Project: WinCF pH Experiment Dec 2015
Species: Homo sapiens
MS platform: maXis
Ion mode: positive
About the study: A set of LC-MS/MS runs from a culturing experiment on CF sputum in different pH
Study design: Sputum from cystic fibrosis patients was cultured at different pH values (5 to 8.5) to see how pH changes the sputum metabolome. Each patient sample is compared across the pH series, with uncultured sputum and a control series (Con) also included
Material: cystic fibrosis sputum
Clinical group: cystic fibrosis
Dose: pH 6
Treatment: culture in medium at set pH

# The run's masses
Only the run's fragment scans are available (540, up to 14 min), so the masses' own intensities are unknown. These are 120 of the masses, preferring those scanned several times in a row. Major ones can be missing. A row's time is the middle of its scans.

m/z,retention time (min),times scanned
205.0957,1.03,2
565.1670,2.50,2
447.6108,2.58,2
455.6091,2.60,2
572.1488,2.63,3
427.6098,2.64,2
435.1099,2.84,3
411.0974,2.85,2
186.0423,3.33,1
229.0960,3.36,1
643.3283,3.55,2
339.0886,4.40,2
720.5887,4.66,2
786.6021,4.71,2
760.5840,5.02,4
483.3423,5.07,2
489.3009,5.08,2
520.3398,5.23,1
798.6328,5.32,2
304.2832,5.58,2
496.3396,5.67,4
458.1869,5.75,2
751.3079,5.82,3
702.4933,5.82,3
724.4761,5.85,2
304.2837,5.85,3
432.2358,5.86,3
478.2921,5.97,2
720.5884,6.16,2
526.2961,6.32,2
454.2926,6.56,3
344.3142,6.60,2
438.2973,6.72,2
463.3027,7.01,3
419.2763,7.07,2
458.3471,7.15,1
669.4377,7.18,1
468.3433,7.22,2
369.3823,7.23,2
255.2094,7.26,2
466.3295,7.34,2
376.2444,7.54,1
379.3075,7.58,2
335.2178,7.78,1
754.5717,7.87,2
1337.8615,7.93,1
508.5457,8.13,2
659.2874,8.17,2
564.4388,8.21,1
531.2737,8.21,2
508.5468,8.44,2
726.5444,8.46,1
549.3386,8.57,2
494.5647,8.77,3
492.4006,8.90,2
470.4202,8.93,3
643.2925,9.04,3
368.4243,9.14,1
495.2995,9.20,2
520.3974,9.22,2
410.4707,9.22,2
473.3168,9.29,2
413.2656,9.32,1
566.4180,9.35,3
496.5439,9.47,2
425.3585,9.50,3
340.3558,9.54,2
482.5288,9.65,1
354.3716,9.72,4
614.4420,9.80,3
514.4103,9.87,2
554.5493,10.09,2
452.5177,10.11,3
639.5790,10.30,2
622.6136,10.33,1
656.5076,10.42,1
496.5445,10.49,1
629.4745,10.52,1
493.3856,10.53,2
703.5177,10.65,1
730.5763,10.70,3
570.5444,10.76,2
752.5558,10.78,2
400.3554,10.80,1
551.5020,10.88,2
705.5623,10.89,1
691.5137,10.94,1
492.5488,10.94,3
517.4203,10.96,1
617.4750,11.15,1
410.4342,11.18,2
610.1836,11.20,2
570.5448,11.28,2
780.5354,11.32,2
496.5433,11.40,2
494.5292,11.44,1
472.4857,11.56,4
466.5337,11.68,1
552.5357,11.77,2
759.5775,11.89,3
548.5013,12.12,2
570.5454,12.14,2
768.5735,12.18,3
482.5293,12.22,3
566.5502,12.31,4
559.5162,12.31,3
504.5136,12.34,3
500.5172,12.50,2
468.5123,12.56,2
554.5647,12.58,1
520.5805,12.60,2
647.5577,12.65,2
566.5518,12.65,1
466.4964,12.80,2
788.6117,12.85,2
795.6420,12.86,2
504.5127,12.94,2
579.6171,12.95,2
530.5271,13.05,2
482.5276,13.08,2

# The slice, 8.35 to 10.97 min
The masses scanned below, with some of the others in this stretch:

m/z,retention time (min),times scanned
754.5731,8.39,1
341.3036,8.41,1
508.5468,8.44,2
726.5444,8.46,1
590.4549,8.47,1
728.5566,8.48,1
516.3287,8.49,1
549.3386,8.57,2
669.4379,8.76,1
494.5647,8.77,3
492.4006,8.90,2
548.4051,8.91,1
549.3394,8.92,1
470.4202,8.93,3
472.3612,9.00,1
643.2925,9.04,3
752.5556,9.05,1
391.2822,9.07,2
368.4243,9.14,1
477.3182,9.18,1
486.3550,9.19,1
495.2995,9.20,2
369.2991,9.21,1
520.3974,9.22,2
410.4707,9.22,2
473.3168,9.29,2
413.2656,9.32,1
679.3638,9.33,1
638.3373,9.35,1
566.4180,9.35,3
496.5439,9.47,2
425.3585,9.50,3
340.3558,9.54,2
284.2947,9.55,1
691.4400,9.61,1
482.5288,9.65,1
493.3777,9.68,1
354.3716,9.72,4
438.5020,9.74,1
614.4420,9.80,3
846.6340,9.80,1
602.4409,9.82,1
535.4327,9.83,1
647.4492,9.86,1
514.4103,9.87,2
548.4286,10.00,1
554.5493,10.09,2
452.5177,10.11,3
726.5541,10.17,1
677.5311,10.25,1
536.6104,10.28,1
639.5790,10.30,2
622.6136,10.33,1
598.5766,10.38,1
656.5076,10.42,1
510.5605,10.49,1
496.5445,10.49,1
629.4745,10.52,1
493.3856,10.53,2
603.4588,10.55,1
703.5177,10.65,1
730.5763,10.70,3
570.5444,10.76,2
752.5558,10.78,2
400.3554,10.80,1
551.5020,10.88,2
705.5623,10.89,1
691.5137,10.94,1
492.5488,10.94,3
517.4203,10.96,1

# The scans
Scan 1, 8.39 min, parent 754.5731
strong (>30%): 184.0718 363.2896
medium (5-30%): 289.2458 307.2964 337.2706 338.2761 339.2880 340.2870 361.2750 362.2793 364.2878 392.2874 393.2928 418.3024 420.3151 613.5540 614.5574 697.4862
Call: Best ion formula, uncertain: C43H81NO7P+. (p = 0.72). Class: Glycerophospholipids.
Peak formulas, by exact mass:
- 613.5540 = C41H73O3+
- 363.2896 = C23H39O3+
- 362.2793 = C19H41NO3P+
- 339.2880 = C21H39O3+
- 337.2706 = C21H37O3+
- 307.2964 = C21H39O+
- 184.0718 = C5H15NO4P+

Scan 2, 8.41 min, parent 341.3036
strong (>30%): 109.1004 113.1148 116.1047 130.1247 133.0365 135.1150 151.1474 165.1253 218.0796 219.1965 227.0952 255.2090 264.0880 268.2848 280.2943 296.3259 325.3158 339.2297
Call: Best ion formula, uncertain: C21H41O3+.

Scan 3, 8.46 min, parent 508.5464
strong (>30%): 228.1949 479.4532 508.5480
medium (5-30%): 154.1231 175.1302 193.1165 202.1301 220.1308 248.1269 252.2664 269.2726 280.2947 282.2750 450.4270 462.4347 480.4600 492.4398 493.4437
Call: Low-mass fragments fit 154.1231 C9H16NO+.

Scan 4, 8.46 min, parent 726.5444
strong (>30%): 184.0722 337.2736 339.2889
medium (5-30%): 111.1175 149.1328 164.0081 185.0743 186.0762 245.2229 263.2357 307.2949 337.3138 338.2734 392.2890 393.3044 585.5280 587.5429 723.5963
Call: The ion is C41H77NO7P+. (p = 0.99). Class: Glycerophospholipids.
Peak formulas, by exact mass:
- 392.2890 = C20H43NO4P+
- 339.2889 = C21H39O3+
- 337.2736 = C21H37O3+
- 263.2357 = C18H31O+
- 184.0722 = C5H15NO4P+
- 149.1328 = C11H17+
- 111.1175 = C8H15+

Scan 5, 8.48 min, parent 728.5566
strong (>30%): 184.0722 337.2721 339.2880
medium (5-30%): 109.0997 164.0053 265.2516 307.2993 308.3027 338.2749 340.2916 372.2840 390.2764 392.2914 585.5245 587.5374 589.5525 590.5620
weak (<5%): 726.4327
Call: The ion is C41H79NO7P+. (p = 1.00). Class: Glycerophospholipids.
Peak formulas, by exact mass:
- 589.5525 = C39H73O3+
- 587.5374 = C39H71O3+
- 585.5245 = C39H69O3+
- 339.2880 = C21H39O3+
- 337.2721 = C21H37O3+
- 307.2993 = C21H39O+
- 265.2516 = C18H33O+
- 184.0722 = C5H15NO4P+
- 109.0997 = C8H13+

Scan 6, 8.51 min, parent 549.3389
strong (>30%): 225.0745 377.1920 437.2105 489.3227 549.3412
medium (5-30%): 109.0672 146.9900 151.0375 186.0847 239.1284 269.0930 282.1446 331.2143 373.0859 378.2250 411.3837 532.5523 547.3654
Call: Best ion formula, uncertain: C29H50NaO8+. This scan alone may not settle the call. (p = 0.66).
Peak formulas, by exact mass:
- 549.3412 = C29H50NaO8+ precursor
- 489.3227 = C29H45O6+
- 437.2105 = C21H34NaO8+
- 377.1920 = C19H30NaO6+
- 239.1284 = C13H19O4+
- 225.0745 = C11H13O5+
- 151.0375 = C8H7O3+

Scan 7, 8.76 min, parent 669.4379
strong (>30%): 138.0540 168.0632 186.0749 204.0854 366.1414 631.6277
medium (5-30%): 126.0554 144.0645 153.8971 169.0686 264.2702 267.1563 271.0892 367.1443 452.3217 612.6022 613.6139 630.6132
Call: Low-mass fragments fit 144.0645 C6H10NO3+, 126.0554 C6H8NO2+.

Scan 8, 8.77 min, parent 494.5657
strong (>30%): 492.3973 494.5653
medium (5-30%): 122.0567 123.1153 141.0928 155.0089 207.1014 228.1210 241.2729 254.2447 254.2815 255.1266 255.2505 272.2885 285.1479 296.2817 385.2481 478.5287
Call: Best ion formula, uncertain: C34H72N+. This scan alone may not settle the call.

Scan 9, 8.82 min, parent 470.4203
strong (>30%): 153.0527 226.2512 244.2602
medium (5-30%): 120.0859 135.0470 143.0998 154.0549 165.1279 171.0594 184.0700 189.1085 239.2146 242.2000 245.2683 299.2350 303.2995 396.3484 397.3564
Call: Best ion formula, uncertain: C28H56NO4+. This scan alone may not settle the call. Some main peaks are unassigned, so the spectrum may be mixed.

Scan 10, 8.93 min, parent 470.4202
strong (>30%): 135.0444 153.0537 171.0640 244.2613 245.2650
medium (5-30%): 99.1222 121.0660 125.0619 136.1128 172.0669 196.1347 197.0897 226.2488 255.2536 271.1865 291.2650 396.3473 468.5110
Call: Best ion formula, uncertain: C28H56NO4+. This scan alone may not settle the call.

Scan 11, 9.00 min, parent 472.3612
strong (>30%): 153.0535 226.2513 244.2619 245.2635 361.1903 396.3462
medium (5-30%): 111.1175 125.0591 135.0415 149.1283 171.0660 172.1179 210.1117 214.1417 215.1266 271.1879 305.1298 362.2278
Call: Best ion formula, uncertain: C26H50NO6+. (p = 0.59).
Peak formulas, by exact mass:
- 396.3462 = C24H46NO3+
- 271.1879 = C15H27O4+
- 244.2619 = C15H34NO+
- 226.2513 = C15H32N+
- 215.1266 = C11H19O4+
- 214.1417 = C11H20NO3+
- 210.1117 = C11H16NO3+
- 171.0660 = C11H9NO+•
- 153.0535 = C8H9O3+
- 125.0591 = C7H9O2+
- 111.1175 = C8H15+

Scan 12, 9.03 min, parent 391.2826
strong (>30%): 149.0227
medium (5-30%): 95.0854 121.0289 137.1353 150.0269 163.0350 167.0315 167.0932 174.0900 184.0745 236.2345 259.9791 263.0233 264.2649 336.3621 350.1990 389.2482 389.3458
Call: C24H39O4+; most likely C24H38O4 as [M+H]+. No structure assigned. (p = 0.90). Class: Benzene and substituted derivatives.
Peak formulas, by exact mass:
- 149.0227 = C8H5O3+
- 121.0289 = C7H5O2+
- 95.0854 = C7H11+

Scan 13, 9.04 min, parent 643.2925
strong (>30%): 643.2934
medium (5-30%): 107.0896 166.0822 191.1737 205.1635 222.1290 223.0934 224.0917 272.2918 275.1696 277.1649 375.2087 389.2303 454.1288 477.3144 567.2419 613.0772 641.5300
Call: Best ion formula, uncertain: C33H50NaO7P2+. This ion alone may not settle the call.

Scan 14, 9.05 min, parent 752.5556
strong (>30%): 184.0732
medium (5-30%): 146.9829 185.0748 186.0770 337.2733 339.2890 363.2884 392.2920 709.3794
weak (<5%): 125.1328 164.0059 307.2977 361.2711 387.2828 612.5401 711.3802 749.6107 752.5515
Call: The ion is C43H79NO7P+. (p = 0.93). Class: Glycerophospholipids.
Peak formulas, by exact mass:
- 752.5515 = C43H79NO7P+ precursor
- 363.2884 = C23H39O3+
- 339.2890 = C21H39O3+
- 337.2733 = C21H37O3+
- 307.2977 = C21H39O+
- 184.0732 = C5H15NO4P+
- 146.9829 = C4H4O4P+

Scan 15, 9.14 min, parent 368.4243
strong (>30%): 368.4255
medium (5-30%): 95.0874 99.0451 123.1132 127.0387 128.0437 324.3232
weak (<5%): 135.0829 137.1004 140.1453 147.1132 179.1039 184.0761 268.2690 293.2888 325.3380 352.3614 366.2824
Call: Best ion formula, uncertain: C25H54N+. This scan alone may not settle the call.

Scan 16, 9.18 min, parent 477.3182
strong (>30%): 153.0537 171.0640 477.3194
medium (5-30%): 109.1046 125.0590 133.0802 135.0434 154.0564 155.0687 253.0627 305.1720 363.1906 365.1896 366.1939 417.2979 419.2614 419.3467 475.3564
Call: Best ion formula, uncertain: C28H45O6+. (p = 0.82).
Peak formulas, by exact mass:
- 477.3194 = C28H45O6+ precursor
- 417.2979 = C26H41O4+
- 305.1720 = C18H25O4+
- 171.0640 = C8H11O4+
- 155.0687 = C8H11O3+
- 153.0537 = C8H9O3+
- 135.0434 = C8H7O2+
- 125.0590 = C7H9O2+

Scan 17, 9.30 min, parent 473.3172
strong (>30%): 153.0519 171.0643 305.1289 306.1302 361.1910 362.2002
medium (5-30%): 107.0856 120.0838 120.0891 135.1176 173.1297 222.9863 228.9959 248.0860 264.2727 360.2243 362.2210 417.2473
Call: The ion is C29H46O3P+. This scan alone may not settle the call. Some main peaks are unassigned, so the spectrum may be mixed.

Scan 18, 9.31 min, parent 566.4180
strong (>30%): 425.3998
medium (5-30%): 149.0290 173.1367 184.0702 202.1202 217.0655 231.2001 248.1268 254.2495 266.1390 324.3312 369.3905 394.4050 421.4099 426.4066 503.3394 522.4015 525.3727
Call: Best ion formula, uncertain: C29H61NO7P+. This scan alone may not settle the call. (p = 0.73).
Peak formulas, by exact mass:
- 425.3998 = C27H53O3+
- 394.4050 = C26H52NO+
- 266.1390 = C14H20NO4+
- 248.1268 = C14H18NO3+

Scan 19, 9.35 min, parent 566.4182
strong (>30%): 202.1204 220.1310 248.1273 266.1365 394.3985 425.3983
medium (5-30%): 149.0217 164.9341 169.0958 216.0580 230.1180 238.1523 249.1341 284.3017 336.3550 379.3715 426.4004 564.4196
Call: Best ion formula, uncertain: C29H61NO7P+. This scan alone may not settle the call. (p = 0.74).
Peak formulas, by exact mass:
- 425.3983 = C27H53O3+
- 266.1365 = C14H20NO4+
- 248.1273 = C14H18NO3+
- 230.1180 = C14H16NO2+
- 220.1310 = C13H18NO2+
- 202.1204 = C13H16NO+
- 149.0217 = C8H5O3+

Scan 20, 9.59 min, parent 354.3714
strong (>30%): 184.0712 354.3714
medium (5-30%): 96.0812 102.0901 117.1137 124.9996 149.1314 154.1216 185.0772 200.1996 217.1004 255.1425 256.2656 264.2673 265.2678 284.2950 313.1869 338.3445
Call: Low-mass fragments fit 149.1314 C11H17+, 117.1137 C4H13N4+, 96.0812 C6H10N+.

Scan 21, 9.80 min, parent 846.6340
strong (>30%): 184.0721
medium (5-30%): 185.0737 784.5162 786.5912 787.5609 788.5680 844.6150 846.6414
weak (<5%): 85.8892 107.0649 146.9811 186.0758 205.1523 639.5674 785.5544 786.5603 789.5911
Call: Best ion formula, uncertain: C50H89NO7P+. (p = 0.58).
Peak formulas, by exact mass:
- 846.6414 = C50H89NO7P+ precursor
- 787.5609 = C47H80O7P+
- 184.0721 = C5H15NO4P+

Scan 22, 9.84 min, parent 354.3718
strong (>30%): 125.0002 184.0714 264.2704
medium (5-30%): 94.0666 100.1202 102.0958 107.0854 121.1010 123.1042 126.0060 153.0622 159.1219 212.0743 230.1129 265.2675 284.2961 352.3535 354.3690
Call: Low-mass fragments fit 121.1010 C9H13+, 107.0854 C8H11+.

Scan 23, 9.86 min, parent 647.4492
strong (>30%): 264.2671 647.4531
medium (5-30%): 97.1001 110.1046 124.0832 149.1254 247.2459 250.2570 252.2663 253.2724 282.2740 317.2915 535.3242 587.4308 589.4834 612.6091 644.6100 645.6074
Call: Low-mass fragments fit 97.1001 C7H13+.

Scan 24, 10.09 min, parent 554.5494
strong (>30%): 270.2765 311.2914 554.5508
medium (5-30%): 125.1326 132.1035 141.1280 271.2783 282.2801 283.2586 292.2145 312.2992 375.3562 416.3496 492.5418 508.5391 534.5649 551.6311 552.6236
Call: Low-mass fragments fit 141.1280 C9H17O+, 125.1326 C9H17+. Tentative formulas, best first: C35H72NO3+ 0.49.

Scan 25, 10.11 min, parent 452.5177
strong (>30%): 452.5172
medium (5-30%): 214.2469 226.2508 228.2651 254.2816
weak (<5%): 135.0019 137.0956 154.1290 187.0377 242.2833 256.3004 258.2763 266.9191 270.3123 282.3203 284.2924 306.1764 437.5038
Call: Best ion formula, uncertain: C31H66N+. This scan alone may not settle the call.

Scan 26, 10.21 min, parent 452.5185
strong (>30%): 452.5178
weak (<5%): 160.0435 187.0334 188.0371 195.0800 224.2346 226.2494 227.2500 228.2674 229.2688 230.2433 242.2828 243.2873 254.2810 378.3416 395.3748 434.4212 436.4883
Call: Best ion formula, uncertain: C31H66N+. This scan alone may not settle the call.

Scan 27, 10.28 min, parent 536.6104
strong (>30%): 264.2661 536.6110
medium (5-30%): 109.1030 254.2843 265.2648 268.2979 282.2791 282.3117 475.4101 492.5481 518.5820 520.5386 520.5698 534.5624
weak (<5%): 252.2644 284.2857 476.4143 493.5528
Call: Best ion formula, uncertain: C37H78N+.

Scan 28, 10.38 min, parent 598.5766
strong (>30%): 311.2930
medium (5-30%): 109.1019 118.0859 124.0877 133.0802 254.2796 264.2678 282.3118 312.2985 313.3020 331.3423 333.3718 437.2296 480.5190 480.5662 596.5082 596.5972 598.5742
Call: Low-mass fragments fit 118.0859 C5H12NO2+, 109.1019 C8H13+. Tentative formulas, best first: C37H76NO4+ 0.14.

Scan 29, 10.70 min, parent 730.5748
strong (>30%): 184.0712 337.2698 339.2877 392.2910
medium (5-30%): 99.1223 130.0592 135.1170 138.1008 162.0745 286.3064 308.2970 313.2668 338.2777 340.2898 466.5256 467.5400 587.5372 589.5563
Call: Mass differences fit C2H8NO4P to 589.5563. Low-mass fragments fit 135.1170 C10H15+.

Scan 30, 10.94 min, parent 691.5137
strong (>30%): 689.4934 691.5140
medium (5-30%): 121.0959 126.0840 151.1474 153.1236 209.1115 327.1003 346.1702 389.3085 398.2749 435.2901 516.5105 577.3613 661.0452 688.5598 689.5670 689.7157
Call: Low-mass fragments fit 151.1474 C11H19+, 121.0959 C4H13N2O2+.

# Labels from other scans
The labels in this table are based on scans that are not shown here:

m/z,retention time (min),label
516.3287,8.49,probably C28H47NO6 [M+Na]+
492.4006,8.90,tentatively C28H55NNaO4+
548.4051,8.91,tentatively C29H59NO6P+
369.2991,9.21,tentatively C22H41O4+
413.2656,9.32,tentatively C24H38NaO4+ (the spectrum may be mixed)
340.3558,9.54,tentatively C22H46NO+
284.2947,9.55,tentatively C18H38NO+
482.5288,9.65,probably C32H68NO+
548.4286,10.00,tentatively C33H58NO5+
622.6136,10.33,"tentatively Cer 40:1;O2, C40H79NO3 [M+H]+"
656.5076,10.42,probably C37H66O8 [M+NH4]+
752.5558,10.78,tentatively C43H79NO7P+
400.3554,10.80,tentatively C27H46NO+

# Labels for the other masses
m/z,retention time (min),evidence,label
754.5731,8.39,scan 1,tentatively C43H81NO7P+
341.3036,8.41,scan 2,tentatively C21H41O3+
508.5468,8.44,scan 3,unknown
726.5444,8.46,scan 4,C41H77NO7P+
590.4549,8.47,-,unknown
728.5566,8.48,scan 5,C41H79NO7P+
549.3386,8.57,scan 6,tentatively C29H50NaO8+
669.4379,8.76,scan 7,unknown
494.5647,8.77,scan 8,tentatively C34H72N+
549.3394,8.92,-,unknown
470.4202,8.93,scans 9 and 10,tentatively C28H56NO4+ (the spectrum may be mixed)
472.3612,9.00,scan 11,tentatively C26H50NO6+
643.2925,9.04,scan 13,tentatively C33H50NaO7P2+
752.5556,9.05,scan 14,C43H79NO7P+
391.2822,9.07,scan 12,probably C24H38O4 [M+H]+
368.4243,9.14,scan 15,tentatively C25H54N+
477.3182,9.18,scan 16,tentatively C28H45O6+
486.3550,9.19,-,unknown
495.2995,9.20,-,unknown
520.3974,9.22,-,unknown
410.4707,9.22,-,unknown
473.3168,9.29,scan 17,probably C29H46O3P+ (the spectrum may be mixed)
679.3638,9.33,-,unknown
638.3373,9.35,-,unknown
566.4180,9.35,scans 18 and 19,tentatively C29H61NO7P+
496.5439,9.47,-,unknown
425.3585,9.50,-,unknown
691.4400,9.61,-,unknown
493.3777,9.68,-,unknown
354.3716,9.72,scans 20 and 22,unknown
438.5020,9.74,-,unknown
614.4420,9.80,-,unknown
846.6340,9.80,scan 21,tentatively C50H89NO7P+
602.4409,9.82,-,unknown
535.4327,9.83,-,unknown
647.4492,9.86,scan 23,unknown
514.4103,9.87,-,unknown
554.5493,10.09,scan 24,unknown
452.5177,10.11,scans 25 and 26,tentatively C31H66N+
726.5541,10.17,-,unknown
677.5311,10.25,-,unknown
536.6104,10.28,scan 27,tentatively C37H78N+
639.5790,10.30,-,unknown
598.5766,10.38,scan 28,unknown
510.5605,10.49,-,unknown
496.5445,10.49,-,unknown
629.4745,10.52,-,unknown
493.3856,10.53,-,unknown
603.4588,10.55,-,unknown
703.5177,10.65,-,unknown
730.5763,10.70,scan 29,unknown
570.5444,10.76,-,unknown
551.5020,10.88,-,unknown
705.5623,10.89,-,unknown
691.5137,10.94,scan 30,unknown
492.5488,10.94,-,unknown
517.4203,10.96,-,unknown